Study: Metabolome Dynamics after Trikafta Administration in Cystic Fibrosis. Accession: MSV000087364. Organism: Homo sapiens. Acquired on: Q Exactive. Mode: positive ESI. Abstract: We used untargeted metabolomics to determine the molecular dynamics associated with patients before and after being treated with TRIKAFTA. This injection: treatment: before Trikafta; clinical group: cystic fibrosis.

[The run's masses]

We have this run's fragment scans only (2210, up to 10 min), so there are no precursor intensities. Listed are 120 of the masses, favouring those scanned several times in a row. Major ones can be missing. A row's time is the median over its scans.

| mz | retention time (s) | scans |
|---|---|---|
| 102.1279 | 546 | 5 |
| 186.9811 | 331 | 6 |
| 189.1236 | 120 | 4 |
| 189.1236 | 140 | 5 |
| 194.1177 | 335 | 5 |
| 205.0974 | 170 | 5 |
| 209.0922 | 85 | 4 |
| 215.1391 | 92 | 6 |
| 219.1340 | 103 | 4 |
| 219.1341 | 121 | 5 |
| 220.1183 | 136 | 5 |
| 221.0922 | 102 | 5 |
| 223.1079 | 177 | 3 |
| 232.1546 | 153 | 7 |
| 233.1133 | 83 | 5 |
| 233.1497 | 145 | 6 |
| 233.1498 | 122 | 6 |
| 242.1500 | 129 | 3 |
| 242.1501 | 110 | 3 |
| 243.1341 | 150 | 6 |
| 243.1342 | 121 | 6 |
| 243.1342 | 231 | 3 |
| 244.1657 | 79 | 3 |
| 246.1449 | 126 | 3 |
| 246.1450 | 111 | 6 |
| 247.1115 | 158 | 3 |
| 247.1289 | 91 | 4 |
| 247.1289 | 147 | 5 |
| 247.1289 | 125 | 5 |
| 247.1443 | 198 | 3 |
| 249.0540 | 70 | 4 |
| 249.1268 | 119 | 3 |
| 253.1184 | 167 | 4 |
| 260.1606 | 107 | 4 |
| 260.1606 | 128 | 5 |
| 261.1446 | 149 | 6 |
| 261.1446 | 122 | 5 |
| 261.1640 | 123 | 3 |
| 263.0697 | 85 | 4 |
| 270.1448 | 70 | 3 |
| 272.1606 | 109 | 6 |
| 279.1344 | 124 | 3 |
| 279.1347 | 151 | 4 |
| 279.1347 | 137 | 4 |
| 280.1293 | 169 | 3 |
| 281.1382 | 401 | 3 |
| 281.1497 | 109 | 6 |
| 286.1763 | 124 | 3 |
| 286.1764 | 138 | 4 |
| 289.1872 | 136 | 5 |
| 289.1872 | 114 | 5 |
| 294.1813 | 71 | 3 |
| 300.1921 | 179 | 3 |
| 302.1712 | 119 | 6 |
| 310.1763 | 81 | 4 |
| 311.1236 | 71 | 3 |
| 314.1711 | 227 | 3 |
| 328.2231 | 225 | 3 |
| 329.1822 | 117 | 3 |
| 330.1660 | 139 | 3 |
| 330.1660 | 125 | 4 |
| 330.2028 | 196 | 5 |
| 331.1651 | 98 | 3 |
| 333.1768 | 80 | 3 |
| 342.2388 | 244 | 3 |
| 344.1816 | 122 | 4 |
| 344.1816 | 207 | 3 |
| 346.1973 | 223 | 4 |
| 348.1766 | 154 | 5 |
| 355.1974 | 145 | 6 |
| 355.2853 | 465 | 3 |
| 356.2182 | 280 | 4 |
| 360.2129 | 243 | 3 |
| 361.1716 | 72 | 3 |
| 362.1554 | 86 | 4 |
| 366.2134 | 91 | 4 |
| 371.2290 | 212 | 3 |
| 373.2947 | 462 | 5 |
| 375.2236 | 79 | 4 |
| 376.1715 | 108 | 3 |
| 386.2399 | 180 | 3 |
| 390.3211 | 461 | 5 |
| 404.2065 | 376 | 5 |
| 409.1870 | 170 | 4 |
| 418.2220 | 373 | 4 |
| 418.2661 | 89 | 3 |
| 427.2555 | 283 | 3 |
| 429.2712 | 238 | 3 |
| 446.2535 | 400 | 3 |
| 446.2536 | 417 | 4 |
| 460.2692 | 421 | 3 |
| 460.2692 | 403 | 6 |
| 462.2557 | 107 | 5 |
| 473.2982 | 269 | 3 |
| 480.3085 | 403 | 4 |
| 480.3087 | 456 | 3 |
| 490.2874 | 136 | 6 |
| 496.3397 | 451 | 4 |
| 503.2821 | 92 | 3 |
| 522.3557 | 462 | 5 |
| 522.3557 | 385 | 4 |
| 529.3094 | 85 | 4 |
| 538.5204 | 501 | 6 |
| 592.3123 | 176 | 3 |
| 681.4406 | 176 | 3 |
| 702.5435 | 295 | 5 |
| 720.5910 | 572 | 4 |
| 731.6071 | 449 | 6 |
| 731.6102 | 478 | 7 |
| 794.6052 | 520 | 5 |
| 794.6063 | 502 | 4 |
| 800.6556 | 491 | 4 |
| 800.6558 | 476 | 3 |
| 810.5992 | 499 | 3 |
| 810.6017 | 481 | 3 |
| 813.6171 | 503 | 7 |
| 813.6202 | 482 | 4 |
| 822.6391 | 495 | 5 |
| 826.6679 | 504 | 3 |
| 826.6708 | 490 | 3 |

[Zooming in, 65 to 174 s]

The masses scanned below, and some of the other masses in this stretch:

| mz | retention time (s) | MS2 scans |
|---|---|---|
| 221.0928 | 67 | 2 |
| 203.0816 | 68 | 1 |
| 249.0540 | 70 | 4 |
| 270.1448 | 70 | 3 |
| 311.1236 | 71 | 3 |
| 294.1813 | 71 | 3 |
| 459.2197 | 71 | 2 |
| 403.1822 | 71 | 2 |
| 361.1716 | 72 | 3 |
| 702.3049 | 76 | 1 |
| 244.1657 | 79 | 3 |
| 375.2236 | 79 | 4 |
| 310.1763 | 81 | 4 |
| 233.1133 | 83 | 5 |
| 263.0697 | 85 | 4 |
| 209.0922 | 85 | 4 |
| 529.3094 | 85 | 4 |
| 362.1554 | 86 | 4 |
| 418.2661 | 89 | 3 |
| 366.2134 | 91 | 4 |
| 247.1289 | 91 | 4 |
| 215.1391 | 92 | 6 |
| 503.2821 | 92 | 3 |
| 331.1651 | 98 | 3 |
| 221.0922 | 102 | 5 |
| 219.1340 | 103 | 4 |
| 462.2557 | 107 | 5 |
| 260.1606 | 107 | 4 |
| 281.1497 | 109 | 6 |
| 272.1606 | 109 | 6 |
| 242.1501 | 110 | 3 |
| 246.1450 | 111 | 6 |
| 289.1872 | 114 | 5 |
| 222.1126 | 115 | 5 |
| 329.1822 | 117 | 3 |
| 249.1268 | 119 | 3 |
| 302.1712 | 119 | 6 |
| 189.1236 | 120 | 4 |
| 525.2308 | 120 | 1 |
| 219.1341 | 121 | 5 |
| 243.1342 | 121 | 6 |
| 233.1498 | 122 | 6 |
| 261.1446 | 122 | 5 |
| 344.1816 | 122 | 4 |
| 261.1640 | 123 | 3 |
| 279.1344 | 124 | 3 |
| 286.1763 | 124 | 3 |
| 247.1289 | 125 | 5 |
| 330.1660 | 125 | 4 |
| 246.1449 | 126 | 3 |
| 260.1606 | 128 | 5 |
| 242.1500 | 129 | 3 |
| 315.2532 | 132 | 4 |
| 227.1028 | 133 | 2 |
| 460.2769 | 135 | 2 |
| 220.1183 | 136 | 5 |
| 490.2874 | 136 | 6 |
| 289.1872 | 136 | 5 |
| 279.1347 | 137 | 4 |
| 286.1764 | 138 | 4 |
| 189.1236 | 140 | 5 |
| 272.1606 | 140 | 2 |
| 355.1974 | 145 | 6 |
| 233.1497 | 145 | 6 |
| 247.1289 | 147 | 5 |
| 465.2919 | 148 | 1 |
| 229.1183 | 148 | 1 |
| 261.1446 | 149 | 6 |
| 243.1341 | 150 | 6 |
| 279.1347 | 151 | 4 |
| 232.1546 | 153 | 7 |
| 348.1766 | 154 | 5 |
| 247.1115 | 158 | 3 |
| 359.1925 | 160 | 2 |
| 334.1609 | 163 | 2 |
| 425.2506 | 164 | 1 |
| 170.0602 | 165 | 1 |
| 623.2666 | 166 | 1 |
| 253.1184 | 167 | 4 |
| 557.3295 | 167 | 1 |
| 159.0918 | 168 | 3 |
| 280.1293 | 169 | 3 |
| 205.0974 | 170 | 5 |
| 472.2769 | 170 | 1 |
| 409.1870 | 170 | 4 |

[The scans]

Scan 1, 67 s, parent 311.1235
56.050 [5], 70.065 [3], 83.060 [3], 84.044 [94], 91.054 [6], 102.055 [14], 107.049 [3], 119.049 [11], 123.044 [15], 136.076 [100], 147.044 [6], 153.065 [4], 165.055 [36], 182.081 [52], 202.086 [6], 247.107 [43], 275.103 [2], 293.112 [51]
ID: Neutral formula C14H18N2O6 ([M+H]+); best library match alpha-Glutamyl-Tyrosine, SMILES NC(CCC(=O)O)C(O)=NC(Cc1ccc(O)cc1)C(=O)O. Compound class: Carboxylic acids and derivatives.
Fragment ions: 293.112 C14H17N2O5+; 247.107 C13H15N2O3+; 202.086 C12H12NO2+; 182.081 C9H12NO3+; 165.055 C9H9O3+; 153.065 C7H9N2O2+; 136.076 C8H10NO+ tyrosine immonium; 102.055 C4H8NO2+; 84.044 C4H6NO+

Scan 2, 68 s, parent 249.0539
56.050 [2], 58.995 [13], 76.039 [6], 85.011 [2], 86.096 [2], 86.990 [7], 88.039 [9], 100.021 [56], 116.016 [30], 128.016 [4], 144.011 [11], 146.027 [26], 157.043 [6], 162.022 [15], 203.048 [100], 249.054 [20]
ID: C8H13N2O5S+; most likely C8H12N2O5S as [M+H]+. No structure assigned.
Fragment ions: 249.054 precursor; 203.048 C7H11N2O3S+; 162.022 C5H8NO3S+; 157.043 C6H9N2OS+; 146.027 C5H8NO2S+; 144.011 C5H6NO2S+; 116.016 C4H6NOS+; 100.021 C4H6NS+; 88.039 C3H6NO2+; 86.990 C3H3OS+; 76.039 C2H6NO2+; 58.995 C2H3S+
Possible structures for C8H12N2O5S [M+H]+ (probability): CC1(C(=O)O)NC(C(=O)NCC(=O)O)CS1 (in silico) 17%; O=C(O)CNC(=O)C1CSCC(C(=O)O)N1 (in silico) 3%; none of these 80%

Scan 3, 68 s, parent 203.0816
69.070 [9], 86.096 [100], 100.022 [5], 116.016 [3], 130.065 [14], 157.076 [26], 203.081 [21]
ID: Composition C11H11N2O2+; not identified further. This ion alone may not settle the call. Some main peaks are unassigned, so the spectrum may be mixed.

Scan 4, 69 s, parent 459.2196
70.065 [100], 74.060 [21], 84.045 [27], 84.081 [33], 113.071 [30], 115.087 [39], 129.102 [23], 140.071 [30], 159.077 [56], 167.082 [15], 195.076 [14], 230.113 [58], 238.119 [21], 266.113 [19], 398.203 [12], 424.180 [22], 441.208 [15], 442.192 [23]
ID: Composition C18H31N6O8+; not identified further. Class: Polypeptides.
Fragment ions: 442.192 C18H28N5O8+; 441.208 C18H29N6O7+; 398.203 C17H28N5O6+; 266.113 C12H16N3O4+; 238.119 C11H16N3O3+; 230.113 C9H16N3O4+; 195.076 C9H11N2O3+; 167.082 C8H11N2O2+; 159.077 C6H11N2O3+; 140.071 C7H10NO2+; 129.102 C6H13N2O+; 115.087 C5H11N2O+; 113.071 C5H9N2O+; 84.081 C5H10N+; 84.045 C4H6NO+; 74.060 C3H8NO+; 70.065 C4H8N+

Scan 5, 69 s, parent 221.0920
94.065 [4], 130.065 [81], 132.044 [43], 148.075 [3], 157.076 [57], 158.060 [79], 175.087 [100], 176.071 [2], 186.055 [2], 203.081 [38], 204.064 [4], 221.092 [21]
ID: [M+H]+ of C11H12N2O3; best candidate, uncertain: Oxindolylalanine, NC(CC1C(=O)Nc2ccccc21)C(=O)O.
Fragment ions: 221.092 precursor; 203.081 C11H11N2O2+; 175.087 C10H11N2O+; 158.060 C10H8NO+; 157.076 C10H9N2+; 132.044 C8H6NO+; 130.065 C9H8N+
Possible structures for C11H12N2O3 [M+H]+ (probability): Oxindolylalanine, NC(CC1C(=O)Nc2ccccc21)C(=O)O 64%; O=C(O)C1CC2c3ccccc3NOC2N1 4%; 2-(3-amino-2-oxo-3,4-dihydro-1H-quinolin-4-yl)acetic acid, NC1C(=O)Nc2ccccc2C1CC(=O)O 4%; O=C(O)C1CC2(O)c3ccccc3NC2N1 3%; none of these 25%

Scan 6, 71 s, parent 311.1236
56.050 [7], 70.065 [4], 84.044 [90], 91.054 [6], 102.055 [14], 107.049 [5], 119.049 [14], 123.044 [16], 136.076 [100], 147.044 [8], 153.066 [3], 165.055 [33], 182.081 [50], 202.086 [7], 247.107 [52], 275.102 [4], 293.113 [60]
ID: alpha-Glutamyl-Tyrosine, C14H18N2O6, [M+H]+, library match (level 2). SMILES NC(CCC(=O)O)C(O)=NC(Cc1ccc(O)cc1)C(=O)O. (Organic acids and derivatives > Carboxylic acids and derivatives).
Fragment ions: 293.113 C14H17N2O5+; 247.107 C13H15N2O3+; 202.086 C12H12NO2+; 182.081 C9H12NO3+; 165.055 C9H9O3+; 153.066 C7H9N2O2+; 136.076 C8H10NO+ tyrosine immonium; 102.055 C4H8NO2+; 84.044 C4H6NO+

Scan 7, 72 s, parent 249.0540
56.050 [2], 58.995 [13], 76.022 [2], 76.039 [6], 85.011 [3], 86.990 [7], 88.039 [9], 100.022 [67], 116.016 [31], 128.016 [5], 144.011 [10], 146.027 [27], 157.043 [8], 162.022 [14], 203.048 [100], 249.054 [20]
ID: C8H13N2O5S+; most likely C8H12N2O5S as [M+H]+. No structure assigned. Class: Carboxylic acids and derivatives.
Fragment ions: 249.054 precursor; 203.048 C7H11N2O3S+; 162.022 C5H8NO3S+; 157.043 C6H9N2OS+; 146.027 C5H8NO2S+; 144.011 C5H6NO2S+; 128.016 C5H6NOS+; 116.016 C4H6NOS+; 100.022 C4H6NS+; 88.039 C3H6NO2+; 86.990 C3H3OS+; 76.039 C2H6NO2+; 58.995 C2H3S+
Possible structures for C8H12N2O5S [M+H]+ (probability): CC1(C(=O)O)NC(C(=O)NCC(=O)O)CS1 (in silico) 17%; O=C(O)CNC(=O)C1CSCC(C(=O)O)N1 (in silico) 3%; none of these 80%

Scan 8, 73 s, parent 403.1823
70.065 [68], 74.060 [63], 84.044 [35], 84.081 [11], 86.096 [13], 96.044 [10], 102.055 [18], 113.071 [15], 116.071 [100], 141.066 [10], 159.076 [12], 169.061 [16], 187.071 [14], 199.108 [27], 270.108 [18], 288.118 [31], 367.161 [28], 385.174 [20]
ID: C16H27N4O8+; most likely C16H26N4O8 as [M+H]+. No structure assigned.
Fragment ions: 367.161 C16H23N4O6+; 288.118 C11H18N3O6+; 270.108 C11H16N3O5+; 199.108 C9H15N2O3+; 187.071 C7H11N2O4+; 169.061 C7H9N2O3+; 159.076 C6H11N2O3+; 141.066 C6H9N2O2+; 116.071 C5H10NO2+; 113.071 C5H9N2O+; 102.055 C4H8NO2+; 96.044 C5H6NO+; 86.096 C5H12N+; 84.081 C5H10N+; 84.044 C4H6NO+; 74.060 C3H8NO+; 70.065 C4H8N+
Possible structures for C16H26N4O8 [M+H]+ (probability): CC(O)C(NC(=O)CNC(=O)C(N)CCC(=O)O)C(=O)N1CCCC1C(=O)O (in silico) 18%; none of these 82%

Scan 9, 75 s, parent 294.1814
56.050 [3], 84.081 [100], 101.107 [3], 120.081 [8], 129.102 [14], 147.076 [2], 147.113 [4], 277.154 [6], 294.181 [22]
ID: Composition C15H24N3O3+; not identified further. Class: Carboxylic acids and derivatives.
Fragment ions: 294.181 precursor; 277.154 C15H21N2O3+; 147.113 C6H15N2O2+; 129.102 C6H13N2O+; 120.081 C8H10N+; 84.081 C5H10N+

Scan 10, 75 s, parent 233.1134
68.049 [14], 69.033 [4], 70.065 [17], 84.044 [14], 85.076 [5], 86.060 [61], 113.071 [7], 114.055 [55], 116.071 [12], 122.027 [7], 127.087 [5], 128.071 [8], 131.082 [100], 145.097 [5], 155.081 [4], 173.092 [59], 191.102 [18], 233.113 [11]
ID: C9H17N2O5+; most likely C9H16N2O5 as [M+H]+. No structure assigned. Class: Carboxylic acids and derivatives.
Fragment ions: 233.113 precursor; 191.102 C7H15N2O4+; 173.092 C7H13N2O3+; 145.097 C6H13N2O2+; 131.082 C5H11N2O2+; 128.071 C6H10NO2+; 127.087 C6H11N2O+; 116.071 C5H10NO2+; 114.055 C5H8NO2+; 113.071 C5H9N2O+; 86.060 C4H8NO+; 85.076 C4H9N2+; 84.044 C4H6NO+; 70.065 C4H8N+; 68.049 C4H6N+
Possible structures for C9H16N2O5 [M+H]+ (probability): CC(=O)NC(CCCN(O)C(C)=O)C(=O)O (in silico) 13%; none of these 87%

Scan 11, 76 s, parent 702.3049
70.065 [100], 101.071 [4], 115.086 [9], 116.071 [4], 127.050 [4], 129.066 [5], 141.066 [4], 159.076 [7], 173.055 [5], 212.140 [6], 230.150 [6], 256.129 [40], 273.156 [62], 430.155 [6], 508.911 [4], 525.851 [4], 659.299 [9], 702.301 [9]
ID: Small ions: 159.076 C6H11N2O3+, 115.086 C5H11N2O+, 70.065 C4H8N+. Commonly read as 70.065 (proline immonium), though other structures fit. Candidate ion formulas, none certain: C26H48N5O17+, score 0.21. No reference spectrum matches.

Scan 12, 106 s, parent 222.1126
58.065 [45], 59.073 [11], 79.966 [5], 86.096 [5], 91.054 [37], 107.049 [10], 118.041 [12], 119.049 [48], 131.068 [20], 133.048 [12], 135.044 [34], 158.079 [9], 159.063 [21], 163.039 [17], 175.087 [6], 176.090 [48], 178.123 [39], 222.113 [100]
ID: Composition C12H16NO3+; not identified further.
Fragment ions: 222.113 precursor; 178.123 C11H16NO+; 163.039 C9H7O3+; 135.044 C8H7O2+; 119.049 C8H7O+; 118.041 C8H6O+•; 107.049 C7H7O+; 91.054 C7H7+; 86.096 C5H12N+; 58.065 C3H8N+

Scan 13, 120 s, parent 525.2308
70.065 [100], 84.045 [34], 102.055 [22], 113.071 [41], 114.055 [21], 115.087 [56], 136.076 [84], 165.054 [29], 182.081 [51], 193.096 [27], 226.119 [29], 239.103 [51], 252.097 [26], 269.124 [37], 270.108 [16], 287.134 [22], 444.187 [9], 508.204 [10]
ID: C22H33N6O9+; most likely C22H32N6O9 as [M+H]+. No structure assigned. Class: Polypeptides.
Fragment ions: 508.204 C22H30N5O9+; 444.187 C21H26N5O6+; 270.108 C11H16N3O5+; 252.097 C11H14N3O4+; 239.103 C11H15N2O4+; 226.119 C10H16N3O3+; 193.096 C10H13N2O2+; 182.081 C9H12NO3+; 165.054 C9H9O3+; 136.076 C8H10NO+; 115.087 C5H11N2O+; 114.055 C5H8NO2+; 113.071 C5H9N2O+; 102.055 C4H8NO2+; 84.045 C4H6NO+; 70.065 C4H8N+
Possible structures for C22H32N6O9 [M+H]+ (probability): NC(=O)NCCCC(NC(=O)C(N)CCC(=O)O)C(=O)NCC(=O)NC(Cc1ccc(O)cc1)C(=O)O (in silico) 22%; none of these 78%

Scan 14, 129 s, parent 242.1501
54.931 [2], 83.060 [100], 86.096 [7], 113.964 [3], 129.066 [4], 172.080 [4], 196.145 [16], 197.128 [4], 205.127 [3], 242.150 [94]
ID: Composition C11H20N3O3+; not identified further.
Fragment ions: 242.150 precursor; 196.145 C10H18N3O+; 129.066 C5H9N2O2+; 86.096 C5H12N+; 83.060 C4H7N2+

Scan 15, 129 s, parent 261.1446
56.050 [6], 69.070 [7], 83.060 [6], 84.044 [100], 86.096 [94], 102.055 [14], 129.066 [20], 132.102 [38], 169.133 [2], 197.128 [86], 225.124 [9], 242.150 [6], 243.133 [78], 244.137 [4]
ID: C11H21N2O5+; most likely C11H20N2O5 as [M+H]+. No structure assigned. Class: Carboxylic acids and derivatives.
Fragment ions: 243.133 C11H19N2O4+; 225.124 C11H17N2O3+; 197.128 C10H17N2O2+; 132.102 C6H14NO2+; 129.066 C5H9N2O2+; 102.055 C4H8NO2+; 86.096 C5H12N+; 84.044 C4H6NO+; 83.060 C4H7N2+; 69.070 C5H9+; 56.050 C3H6N+
Possible structures for C11H20N2O5 [M+H]+ (probability): glutamylisoleucine, CCC(C)C(NC(=O)C(N)CCC(=O)O)C(=O)O 43%; Glu-Leu, CC(C)CC(NC(=O)C(N)CCC(=O)O)C(=O)O 3%; gamma-Glu-Ile, CCC(C)C(NC(=O)CCC(N)C(=O)O)C(=O)O 3%; none of these 51%

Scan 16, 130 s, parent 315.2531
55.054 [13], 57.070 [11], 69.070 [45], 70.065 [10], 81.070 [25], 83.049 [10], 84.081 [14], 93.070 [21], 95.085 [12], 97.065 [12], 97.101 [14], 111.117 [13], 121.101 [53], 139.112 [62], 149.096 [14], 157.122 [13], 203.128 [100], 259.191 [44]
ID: [M+H]+ of Dibutyl sebacate (C18H34O4); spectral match. CCCCOC(=O)CCCCCCCCC(=O)OCCCC No standard was run, so an isomer is possible. Class: Lipids and lipid-like molecules / Fatty Acyls.
Fragment ions: 259.191 C14H27O4+; 203.128 C10H19O4+; 157.122 C9H17O2+; 149.096 C10H13O+; 139.112 C9H15O+; 121.101 C9H13+; 111.117 C8H15+; 97.101 C7H13+; 97.065 C6H9O+; 95.085 C7H11+; 93.070 C7H9+; 83.049 C5H7O+; 81.070 C6H9+; 69.070 C5H9+; 57.070 C4H9+; 55.054 C4H7+

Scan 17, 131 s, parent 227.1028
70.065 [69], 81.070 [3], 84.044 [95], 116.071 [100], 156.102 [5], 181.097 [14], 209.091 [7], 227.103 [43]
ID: Putatively PyroGlu-Pro (C10H14N2O4, [M+H]+): O=C1CCC(C(=O)N2CCCC2C(=O)O)N1. Compound class: Organic acids and derivatives > Carboxylic acids and derivatives.
Fragment ions: 227.103 precursor; 209.091 C10H13N2O3+; 181.097 C9H13N2O2+; 116.071 C5H10NO2+; 84.044 C4H6NO+; 70.065 C4H8N+ pyrrolinium (proline/pyrrolidine immonium)

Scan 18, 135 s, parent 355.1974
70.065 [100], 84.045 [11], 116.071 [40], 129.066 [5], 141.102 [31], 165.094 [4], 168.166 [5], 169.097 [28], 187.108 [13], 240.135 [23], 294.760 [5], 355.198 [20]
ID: Likely CC(N)C(=O)N1CCCC1C(=O)NC(C)C(=O)N1CCCC1C(=O)O or a close isomer (C16H26N4O5, [M+H]+). Class: Polypeptides.
Fragment ions: 355.198 precursor; 240.135 C11H18N3O3+; 187.108 C8H15N2O3+; 169.097 C8H13N2O2+; 141.102 C7H13N2O+; 129.066 C5H9N2O2+; 116.071 C5H10NO2+; 84.045 C4H6NO+; 70.065 C4H8N+

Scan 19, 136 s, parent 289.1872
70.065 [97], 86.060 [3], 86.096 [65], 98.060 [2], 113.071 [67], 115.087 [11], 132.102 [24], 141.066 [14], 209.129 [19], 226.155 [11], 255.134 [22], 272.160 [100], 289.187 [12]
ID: Level 3: related to the [M+H]+ ion of Citrulline, NC(=O)NCCCC(N)C(=O)O, with +C6H11NO (+113.0841 Da). That gives C12H24N4O4 ([M+H]+). Treat the relationship as a lead only.
Fragment ions: 289.187 precursor; 272.160 C12H22N3O4+; 226.155 C11H20N3O2+; 141.066 C6H9N2O2+; 115.087 C5H11N2O+; 113.071 C5H9N2O+; 86.060 C4H8NO+; 70.065 C4H8N+

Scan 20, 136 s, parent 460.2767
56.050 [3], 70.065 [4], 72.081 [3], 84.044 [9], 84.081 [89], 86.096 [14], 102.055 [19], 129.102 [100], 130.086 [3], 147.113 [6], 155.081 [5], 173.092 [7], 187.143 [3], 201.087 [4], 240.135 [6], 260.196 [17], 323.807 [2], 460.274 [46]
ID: C20H38N5O7+; most likely C20H37N5O7 as [M+H]+. No structure assigned. Class: Polypeptides.
Fragment ions: 460.274 precursor; 260.196 C12H26N3O3+; 240.135 C11H18N3O3+; 173.092 C7H13N2O3+; 155.081 C7H11N2O2+; 147.113 C6H15N2O2+; 129.102 C6H13N2O+; 102.055 C4H8NO2+; 86.096 C5H12N+; 84.081 C5H10N+; 84.044 C4H6NO+; 70.065 C4H8N+
Possible structures for C20H37N5O7 [M+H]+ (probability): CC(C)CC(NC(=O)C(CCCCN)NC(=O)C(CCC(=O)O)NC(=O)C(C)N)C(=O)O (in silico) 13%; CCC(C)C(NC(=O)C(CCCCN)NC(=O)C(CCC(=O)O)NC(=O)C(C)N)C(=O)O (in silico) 3%; none of these 84%

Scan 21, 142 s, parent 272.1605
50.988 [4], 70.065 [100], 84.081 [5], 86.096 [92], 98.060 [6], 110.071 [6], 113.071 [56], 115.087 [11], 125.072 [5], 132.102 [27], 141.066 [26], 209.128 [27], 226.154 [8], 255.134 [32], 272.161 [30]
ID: Comes out with scan 19, and the two masses fit one molecule, C12H24N4O4, as [M+H]+ there and [M+H-NH3]+ here. The ion is then C12H22N3O4+.
Fragment ions: 272.161 precursor; 255.134 C12H19N2O4+; 226.154 C11H20N3O2+; 209.128 C11H17N2O2+; 141.066 C6H9N2O2+; 132.102 C6H14NO2+; 125.072 C6H9N2O+; 115.087 C5H11N2O+; 113.071 C5H9N2O+; 110.071 C5H8N3+; 98.060 C5H8NO+; 86.096 C5H12N+; 84.081 C5H10N+; 70.065 C4H8N+

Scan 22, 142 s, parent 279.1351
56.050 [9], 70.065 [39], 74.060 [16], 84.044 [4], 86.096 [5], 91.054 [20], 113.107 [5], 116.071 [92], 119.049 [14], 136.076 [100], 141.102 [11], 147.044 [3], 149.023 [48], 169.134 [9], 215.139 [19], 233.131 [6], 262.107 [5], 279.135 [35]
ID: C14H18N2O4, [M+H]+: tyrosyl-proline or an isomer (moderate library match). Oc1ccc(CC(N)C(=O)N2CCCC2C(=O)O)cc1. Class: Carboxylic acids and derivatives.
Fragment ions: 279.135 precursor; 262.107 C14H16NO4+; 147.044 C9H7O2+; 136.076 C8H10NO+; 119.049 C8H7O+; 116.071 C5H10NO2+; 91.054 C7H7+; 70.065 C4H8N+

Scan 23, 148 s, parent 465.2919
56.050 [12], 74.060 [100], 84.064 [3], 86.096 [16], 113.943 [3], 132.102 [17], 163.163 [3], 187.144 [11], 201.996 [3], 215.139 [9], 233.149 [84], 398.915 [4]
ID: Composition C20H41N4O8+; not identified further. Class: Carboxylic acids and derivatives.
Fragment ions: 233.149 C10H21N2O4+; 215.139 C10H19N2O3+; 187.144 C9H19N2O2+; 132.102 C6H14NO2+; 86.096 C5H12N+; 74.060 C3H8NO+; 56.050 C3H6N+

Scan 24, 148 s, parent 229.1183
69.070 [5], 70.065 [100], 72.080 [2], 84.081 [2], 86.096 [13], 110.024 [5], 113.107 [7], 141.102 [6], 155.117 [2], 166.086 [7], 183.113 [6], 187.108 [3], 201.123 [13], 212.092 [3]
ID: Composition C10H17N2O4+; not identified further. Class: Carboxylic acids and derivatives. This scan alone may not settle the call.
Fragment ions: 201.123 C9H17N2O3+; 183.113 C9H15N2O2+; 166.086 C9H12NO2+; 141.102 C7H13N2O+; 113.107 C6H13N2+; 110.024 C5H4NO2+; 86.096 C5H12N+; 70.065 C4H8N+; 69.070 C5H9+

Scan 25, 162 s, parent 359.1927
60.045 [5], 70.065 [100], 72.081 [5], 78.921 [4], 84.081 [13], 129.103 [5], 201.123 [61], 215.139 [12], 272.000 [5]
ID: C15H27N4O6+; most likely C15H26N4O6 as [M+H]+. No structure assigned.
Fragment ions: 215.139 C10H19N2O3+; 201.123 C9H17N2O3+; 129.103 C6H13N2O+; 84.081 C5H10N+; 72.081 C4H10N+; 70.065 C4H8N+; 60.045 C2H6NO+

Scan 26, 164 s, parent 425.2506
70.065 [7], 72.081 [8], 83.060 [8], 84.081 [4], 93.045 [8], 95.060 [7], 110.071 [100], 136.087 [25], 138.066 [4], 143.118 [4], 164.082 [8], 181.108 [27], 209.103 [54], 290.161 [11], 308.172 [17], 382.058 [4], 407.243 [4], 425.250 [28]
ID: C19H33N6O5+; most likely C19H32N6O5 as [M+H]+. No structure assigned. Class: Polypeptides.
Fragment ions: 425.250 precursor; 308.172 C14H22N5O3+; 290.161 C14H20N5O2+; 209.103 C9H13N4O2+; 181.108 C8H13N4O+; 164.082 C8H10N3O+; 136.087 C7H10N3+; 110.071 C5H8N3+; 95.060 C5H7N2+; 93.045 C5H5N2+; 84.081 C5H10N+; 83.060 C4H7N2+; 72.081 C4H10N+; 70.065 C4H8N+
Possible structures for C19H32N6O5 [M+H]+ (probability): CC(NC(=O)C(N)Cc1cnc[nH]1)C(=O)NC(C(=O)NC(C(=O)O)C(C)C)C(C)C (in silico) 21%; none of these 79%

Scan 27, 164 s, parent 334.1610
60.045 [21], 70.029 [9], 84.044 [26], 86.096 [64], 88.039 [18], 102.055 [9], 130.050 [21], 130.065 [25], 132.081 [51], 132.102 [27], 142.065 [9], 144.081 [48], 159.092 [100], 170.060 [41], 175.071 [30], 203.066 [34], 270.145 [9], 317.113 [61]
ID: C13H24N3O7+; most likely C13H23N3O7 as [M+H]+. No structure assigned.
Fragment ions: 270.145 C12H20N3O4+; 203.066 C7H11N2O5+; 175.071 C6H11N2O4+; 170.060 C11H8NO+; 159.092 C10H11N2+; 144.081 C10H10N+; 142.065 C10H8N+; 132.102 C6H14NO2+; 132.081 C9H10N+; 130.065 C9H8N+; 130.050 C5H8NO3+; 102.055 C4H8NO2+; 88.039 C3H6NO2+; 86.096 C5H12N+; 84.044 C4H6NO+; 70.029 C3H4NO+; 60.045 C2H6NO+
Possible structures for C13H23N3O7 [M+H]+ (probability): Ser-Asp-Ile, CCC(C)C(NC(=O)C(CC(=O)O)NC(=O)C(N)CO)C(=O)O 27%; Ser-Asp-Leu, CC(C)CC(NC(=O)C(CC(=O)O)NC(=O)C(N)CO)C(=O)O 7%; none of these 66%

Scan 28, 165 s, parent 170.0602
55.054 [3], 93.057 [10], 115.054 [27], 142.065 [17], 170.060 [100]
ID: Composition C11H8NO+; not identified further.
Fragment ions: 170.060 precursor; 142.065 C10H8N+; 115.054 C9H7+

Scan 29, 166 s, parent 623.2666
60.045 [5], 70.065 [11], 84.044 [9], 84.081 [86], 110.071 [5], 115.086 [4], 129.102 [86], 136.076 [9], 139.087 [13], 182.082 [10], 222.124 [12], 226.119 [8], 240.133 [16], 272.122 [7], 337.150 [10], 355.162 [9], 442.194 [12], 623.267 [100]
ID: C27H39N6O11+; most likely C27H38N6O11 as [M+H]+. No structure assigned.
Fragment ions: 623.267 precursor; 442.194 C18H28N5O8+; 355.162 C15H23N4O6+; 226.119 C10H16N3O3+; 222.124 C11H16N3O2+; 182.082 C9H12NO3+; 139.087 C7H11N2O+; 136.076 C8H10NO+; 129.102 C6H13N2O+; 115.086 C5H11N2O+; 110.071 C5H8N3+; 84.081 C5H10N+; 84.044 C4H6NO+; 70.065 C4H8N+; 60.045 C2H6NO+
Possible structures for C27H38N6O11 [M+H]+ (probability): NCCCCC(NC(=O)C1CCC(=O)N1)C(=O)NC(CC(=O)O)C(=O)NC(CO)C(=O)NC(Cc1ccc(O)cc1)C(=O)O (in silico) 20%; none of these 80%

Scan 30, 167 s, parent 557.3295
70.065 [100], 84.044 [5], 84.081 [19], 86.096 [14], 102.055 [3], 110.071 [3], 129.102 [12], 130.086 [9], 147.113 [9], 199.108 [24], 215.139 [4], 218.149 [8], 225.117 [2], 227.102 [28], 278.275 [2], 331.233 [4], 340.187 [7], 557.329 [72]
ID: C25H45N6O8+; most likely C25H44N6O8 as [M+H]+. No structure assigned. Class: Polypeptides.
Fragment ions: 557.329 precursor; 340.187 C16H26N3O5+; 331.233 C15H31N4O4+; 227.102 C10H15N2O4+; 218.149 C9H20N3O3+; 215.139 C10H19N2O3+; 199.108 C9H15N2O3+; 147.113 C6H15N2O2+; 130.086 C6H12NO2+; 129.102 C6H13N2O+; 86.096 C5H12N+; 84.081 C5H10N+; 84.044 C4H6NO+; 70.065 C4H8N+

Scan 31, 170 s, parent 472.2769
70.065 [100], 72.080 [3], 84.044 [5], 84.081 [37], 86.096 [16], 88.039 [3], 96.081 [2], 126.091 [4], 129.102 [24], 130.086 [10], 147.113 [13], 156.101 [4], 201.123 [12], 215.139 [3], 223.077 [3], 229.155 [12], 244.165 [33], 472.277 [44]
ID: Composition C21H38N5O7+; not identified further. Class: Polypeptides.
Fragment ions: 472.277 precursor; 244.165 C11H22N3O3+; 229.155 C11H21N2O3+; 201.123 C9H17N2O3+; 147.113 C6H15N2O2+; 130.086 C6H12NO2+; 129.102 C6H13N2O+; 86.096 C5H12N+; 84.081 C5H10N+; 84.044 C4H6NO+; 70.065 C4H8N+

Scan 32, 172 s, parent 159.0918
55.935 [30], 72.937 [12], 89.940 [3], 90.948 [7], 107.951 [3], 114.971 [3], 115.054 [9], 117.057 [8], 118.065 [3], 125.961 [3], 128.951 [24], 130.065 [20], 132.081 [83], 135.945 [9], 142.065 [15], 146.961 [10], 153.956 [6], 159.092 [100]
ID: Composition C10H11N2+; not identified further. Possibly formed in the source.
Fragment ions: 159.092 precursor; 142.065 C10H8N+; 132.081 C9H10N+; 130.065 C9H8N+; 117.057 C8H7N+•; 115.054 C9H7+

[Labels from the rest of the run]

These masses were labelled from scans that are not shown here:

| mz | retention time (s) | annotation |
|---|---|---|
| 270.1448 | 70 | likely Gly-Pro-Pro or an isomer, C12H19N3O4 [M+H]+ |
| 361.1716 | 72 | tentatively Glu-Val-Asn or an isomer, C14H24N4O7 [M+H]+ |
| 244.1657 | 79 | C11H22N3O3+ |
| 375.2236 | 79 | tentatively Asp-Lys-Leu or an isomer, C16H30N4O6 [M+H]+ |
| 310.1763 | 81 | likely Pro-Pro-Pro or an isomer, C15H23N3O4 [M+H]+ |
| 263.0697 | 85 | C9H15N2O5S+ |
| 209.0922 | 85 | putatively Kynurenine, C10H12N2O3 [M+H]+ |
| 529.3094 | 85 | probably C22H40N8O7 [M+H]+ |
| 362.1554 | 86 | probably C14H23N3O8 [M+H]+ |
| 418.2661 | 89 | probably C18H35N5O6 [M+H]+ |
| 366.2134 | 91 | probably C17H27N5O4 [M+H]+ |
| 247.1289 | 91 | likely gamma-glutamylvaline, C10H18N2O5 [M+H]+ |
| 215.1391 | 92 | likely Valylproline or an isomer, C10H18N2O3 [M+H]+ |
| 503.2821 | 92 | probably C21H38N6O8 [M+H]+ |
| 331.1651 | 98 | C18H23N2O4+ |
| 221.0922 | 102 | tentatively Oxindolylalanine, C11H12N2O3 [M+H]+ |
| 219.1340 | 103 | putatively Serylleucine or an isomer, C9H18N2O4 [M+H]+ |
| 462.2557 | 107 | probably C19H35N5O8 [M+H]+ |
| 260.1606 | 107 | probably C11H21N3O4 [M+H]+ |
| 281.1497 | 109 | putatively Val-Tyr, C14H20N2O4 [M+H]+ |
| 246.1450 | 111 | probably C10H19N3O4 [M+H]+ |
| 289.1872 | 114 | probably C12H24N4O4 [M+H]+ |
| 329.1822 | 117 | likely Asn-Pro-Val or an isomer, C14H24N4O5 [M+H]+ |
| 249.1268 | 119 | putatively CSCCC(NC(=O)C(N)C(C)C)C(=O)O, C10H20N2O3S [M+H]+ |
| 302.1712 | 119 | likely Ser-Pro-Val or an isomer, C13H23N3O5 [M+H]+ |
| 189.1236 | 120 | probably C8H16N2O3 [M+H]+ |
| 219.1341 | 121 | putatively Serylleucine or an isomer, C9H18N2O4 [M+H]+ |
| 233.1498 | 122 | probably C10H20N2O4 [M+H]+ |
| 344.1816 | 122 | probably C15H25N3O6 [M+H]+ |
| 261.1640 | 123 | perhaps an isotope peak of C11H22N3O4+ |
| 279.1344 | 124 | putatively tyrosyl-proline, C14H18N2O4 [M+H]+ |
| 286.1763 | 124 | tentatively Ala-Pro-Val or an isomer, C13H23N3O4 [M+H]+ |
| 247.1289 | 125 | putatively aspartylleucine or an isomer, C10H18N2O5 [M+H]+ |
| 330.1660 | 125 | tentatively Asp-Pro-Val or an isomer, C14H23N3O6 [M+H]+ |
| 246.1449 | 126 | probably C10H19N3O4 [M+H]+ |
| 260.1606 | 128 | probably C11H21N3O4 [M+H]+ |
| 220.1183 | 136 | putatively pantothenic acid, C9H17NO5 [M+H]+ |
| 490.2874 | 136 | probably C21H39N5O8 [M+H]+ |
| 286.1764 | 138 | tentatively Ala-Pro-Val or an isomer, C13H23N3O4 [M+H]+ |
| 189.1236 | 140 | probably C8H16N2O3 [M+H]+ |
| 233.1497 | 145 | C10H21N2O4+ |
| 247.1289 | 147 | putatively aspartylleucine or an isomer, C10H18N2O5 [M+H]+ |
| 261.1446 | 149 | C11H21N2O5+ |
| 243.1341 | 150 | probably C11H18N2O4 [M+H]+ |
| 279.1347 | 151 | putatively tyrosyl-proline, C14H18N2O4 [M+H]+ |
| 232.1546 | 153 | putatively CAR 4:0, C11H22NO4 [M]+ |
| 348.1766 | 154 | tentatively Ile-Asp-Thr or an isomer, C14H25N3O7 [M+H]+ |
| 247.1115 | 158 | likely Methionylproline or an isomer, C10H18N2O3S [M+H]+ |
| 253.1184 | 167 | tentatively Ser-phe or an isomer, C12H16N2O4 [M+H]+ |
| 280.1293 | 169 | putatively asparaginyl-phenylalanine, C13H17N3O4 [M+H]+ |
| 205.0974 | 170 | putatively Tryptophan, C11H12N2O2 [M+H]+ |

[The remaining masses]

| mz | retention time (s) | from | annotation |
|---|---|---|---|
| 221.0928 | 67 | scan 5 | tentatively Oxindolylalanine, C11H12N2O3 [M+H]+ |
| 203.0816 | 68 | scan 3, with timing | probably [M+H-H2O]+ of the molecule that gives 221.0928 (tentatively Oxindolylalanine) |
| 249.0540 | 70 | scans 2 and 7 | probably C8H12N2O5S [M+H]+ |
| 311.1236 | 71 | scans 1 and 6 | putatively alpha-Glutamyl-Tyrosine, C14H18N2O6 [M+H]+ |
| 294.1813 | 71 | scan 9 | C15H24N3O3+ |
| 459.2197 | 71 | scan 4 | C18H31N6O8+ |
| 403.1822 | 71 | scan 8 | probably C16H26N4O8 [M+H]+ |
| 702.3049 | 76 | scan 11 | unassigned |
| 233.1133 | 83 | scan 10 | probably C9H16N2O5 [M+H]+ |
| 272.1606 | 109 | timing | probably [M+H-NH3]+ of the molecule that gives 289.1872 (C12H24N4O4) |
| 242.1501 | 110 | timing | probably [M+H-H2O]+ of the molecule that gives 260.1606 (C11H21N3O4) |
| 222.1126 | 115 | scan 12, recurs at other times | C12H16NO3+ (perhaps background, or a peak's tail) |
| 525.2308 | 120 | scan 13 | probably C22H32N6O9 [M+H]+ |
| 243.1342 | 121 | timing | probably [M+H-H2O]+ of the molecule that gives 261.1446 (C11H20N2O5) |
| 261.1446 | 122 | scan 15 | probably C11H20N2O5 [M+H]+ |
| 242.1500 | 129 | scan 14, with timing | probably [M+H-H2O]+ of the molecule that gives 260.1606 (C11H21N3O4) |
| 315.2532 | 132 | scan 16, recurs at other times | putatively Dibutyl sebacate, C18H34O4 [M+H]+, usually a lab contaminant (perhaps background, or a peak's tail) |
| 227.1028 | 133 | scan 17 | putatively PyroGlu-Pro, C10H14N2O4 [M+H]+ |
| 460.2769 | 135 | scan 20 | probably C20H37N5O7 [M+H]+ |
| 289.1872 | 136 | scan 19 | probably C12H24N4O4 [M+H]+ |
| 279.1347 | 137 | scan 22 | tentatively tyrosyl-proline or an isomer, C14H18N2O4 [M+H]+ |
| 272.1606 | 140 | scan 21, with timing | probably [M+H-NH3]+ of the molecule that gives 289.1872 (C12H24N4O4) |
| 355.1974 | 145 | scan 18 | likely CC(N)C(=O)N1CCCC1C(=O)NC(C)C(=O)N1CCCC1C(=O)O or an isomer, C16H26N4O5 [M+H]+ |
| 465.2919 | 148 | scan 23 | C20H41N4O8+ |
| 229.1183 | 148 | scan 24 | probably C10H17N2O4+ |
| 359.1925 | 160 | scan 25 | probably C15H26N4O6 [M+H]+ |
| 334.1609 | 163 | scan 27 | probably C13H23N3O7 [M+H]+ |
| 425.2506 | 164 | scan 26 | probably C19H32N6O5 [M+H]+ |
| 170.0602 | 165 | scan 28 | C11H8NO+ |
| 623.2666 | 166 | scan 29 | probably C27H38N6O11 [M+H]+ |
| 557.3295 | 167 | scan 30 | probably C25H44N6O8 [M+H]+ |
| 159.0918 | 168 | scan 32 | C10H11N2+ |
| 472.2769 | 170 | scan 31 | C21H38N5O7+ |
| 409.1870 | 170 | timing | probably [2M+H]+ of the molecule that gives 205.0974 (putatively Tryptophan) |

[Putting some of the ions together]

- At 67 s, 2 masses probably come from one molecule, tentatively Oxindolylalanine (C11H12N2O3): 221.0928 [M+H]+ and 203.0816 [M+H-H2O]+.
- At 107 s, 2 masses probably come from one molecule, C11H21N3O4: 260.1606 [M+H]+ and 242.1501 [M+H-H2O]+.
- At 114 s, 2 masses probably come from one molecule, C12H24N4O4: 289.1872 [M+H]+ and 272.1606 [M+H-NH3]+.
- At 122 s, 2 masses probably come from one molecule, C11H20N2O5: 261.1446 [M+H]+ and 243.1342 [M+H-H2O]+.
- At 128 s, 2 masses probably come from one molecule, C11H21N3O4: 260.1606 [M+H]+ and 242.1500 [M+H-H2O]+.
- At 136 s, 2 masses probably come from one molecule, C12H24N4O4: 289.1872 [M+H]+ and 272.1606 [M+H-NH3]+.
- At 170 s, 2 masses probably come from one molecule, putatively Tryptophan (C11H12N2O2): 205.0974 [M+H]+ and 409.1870 [2M+H]+.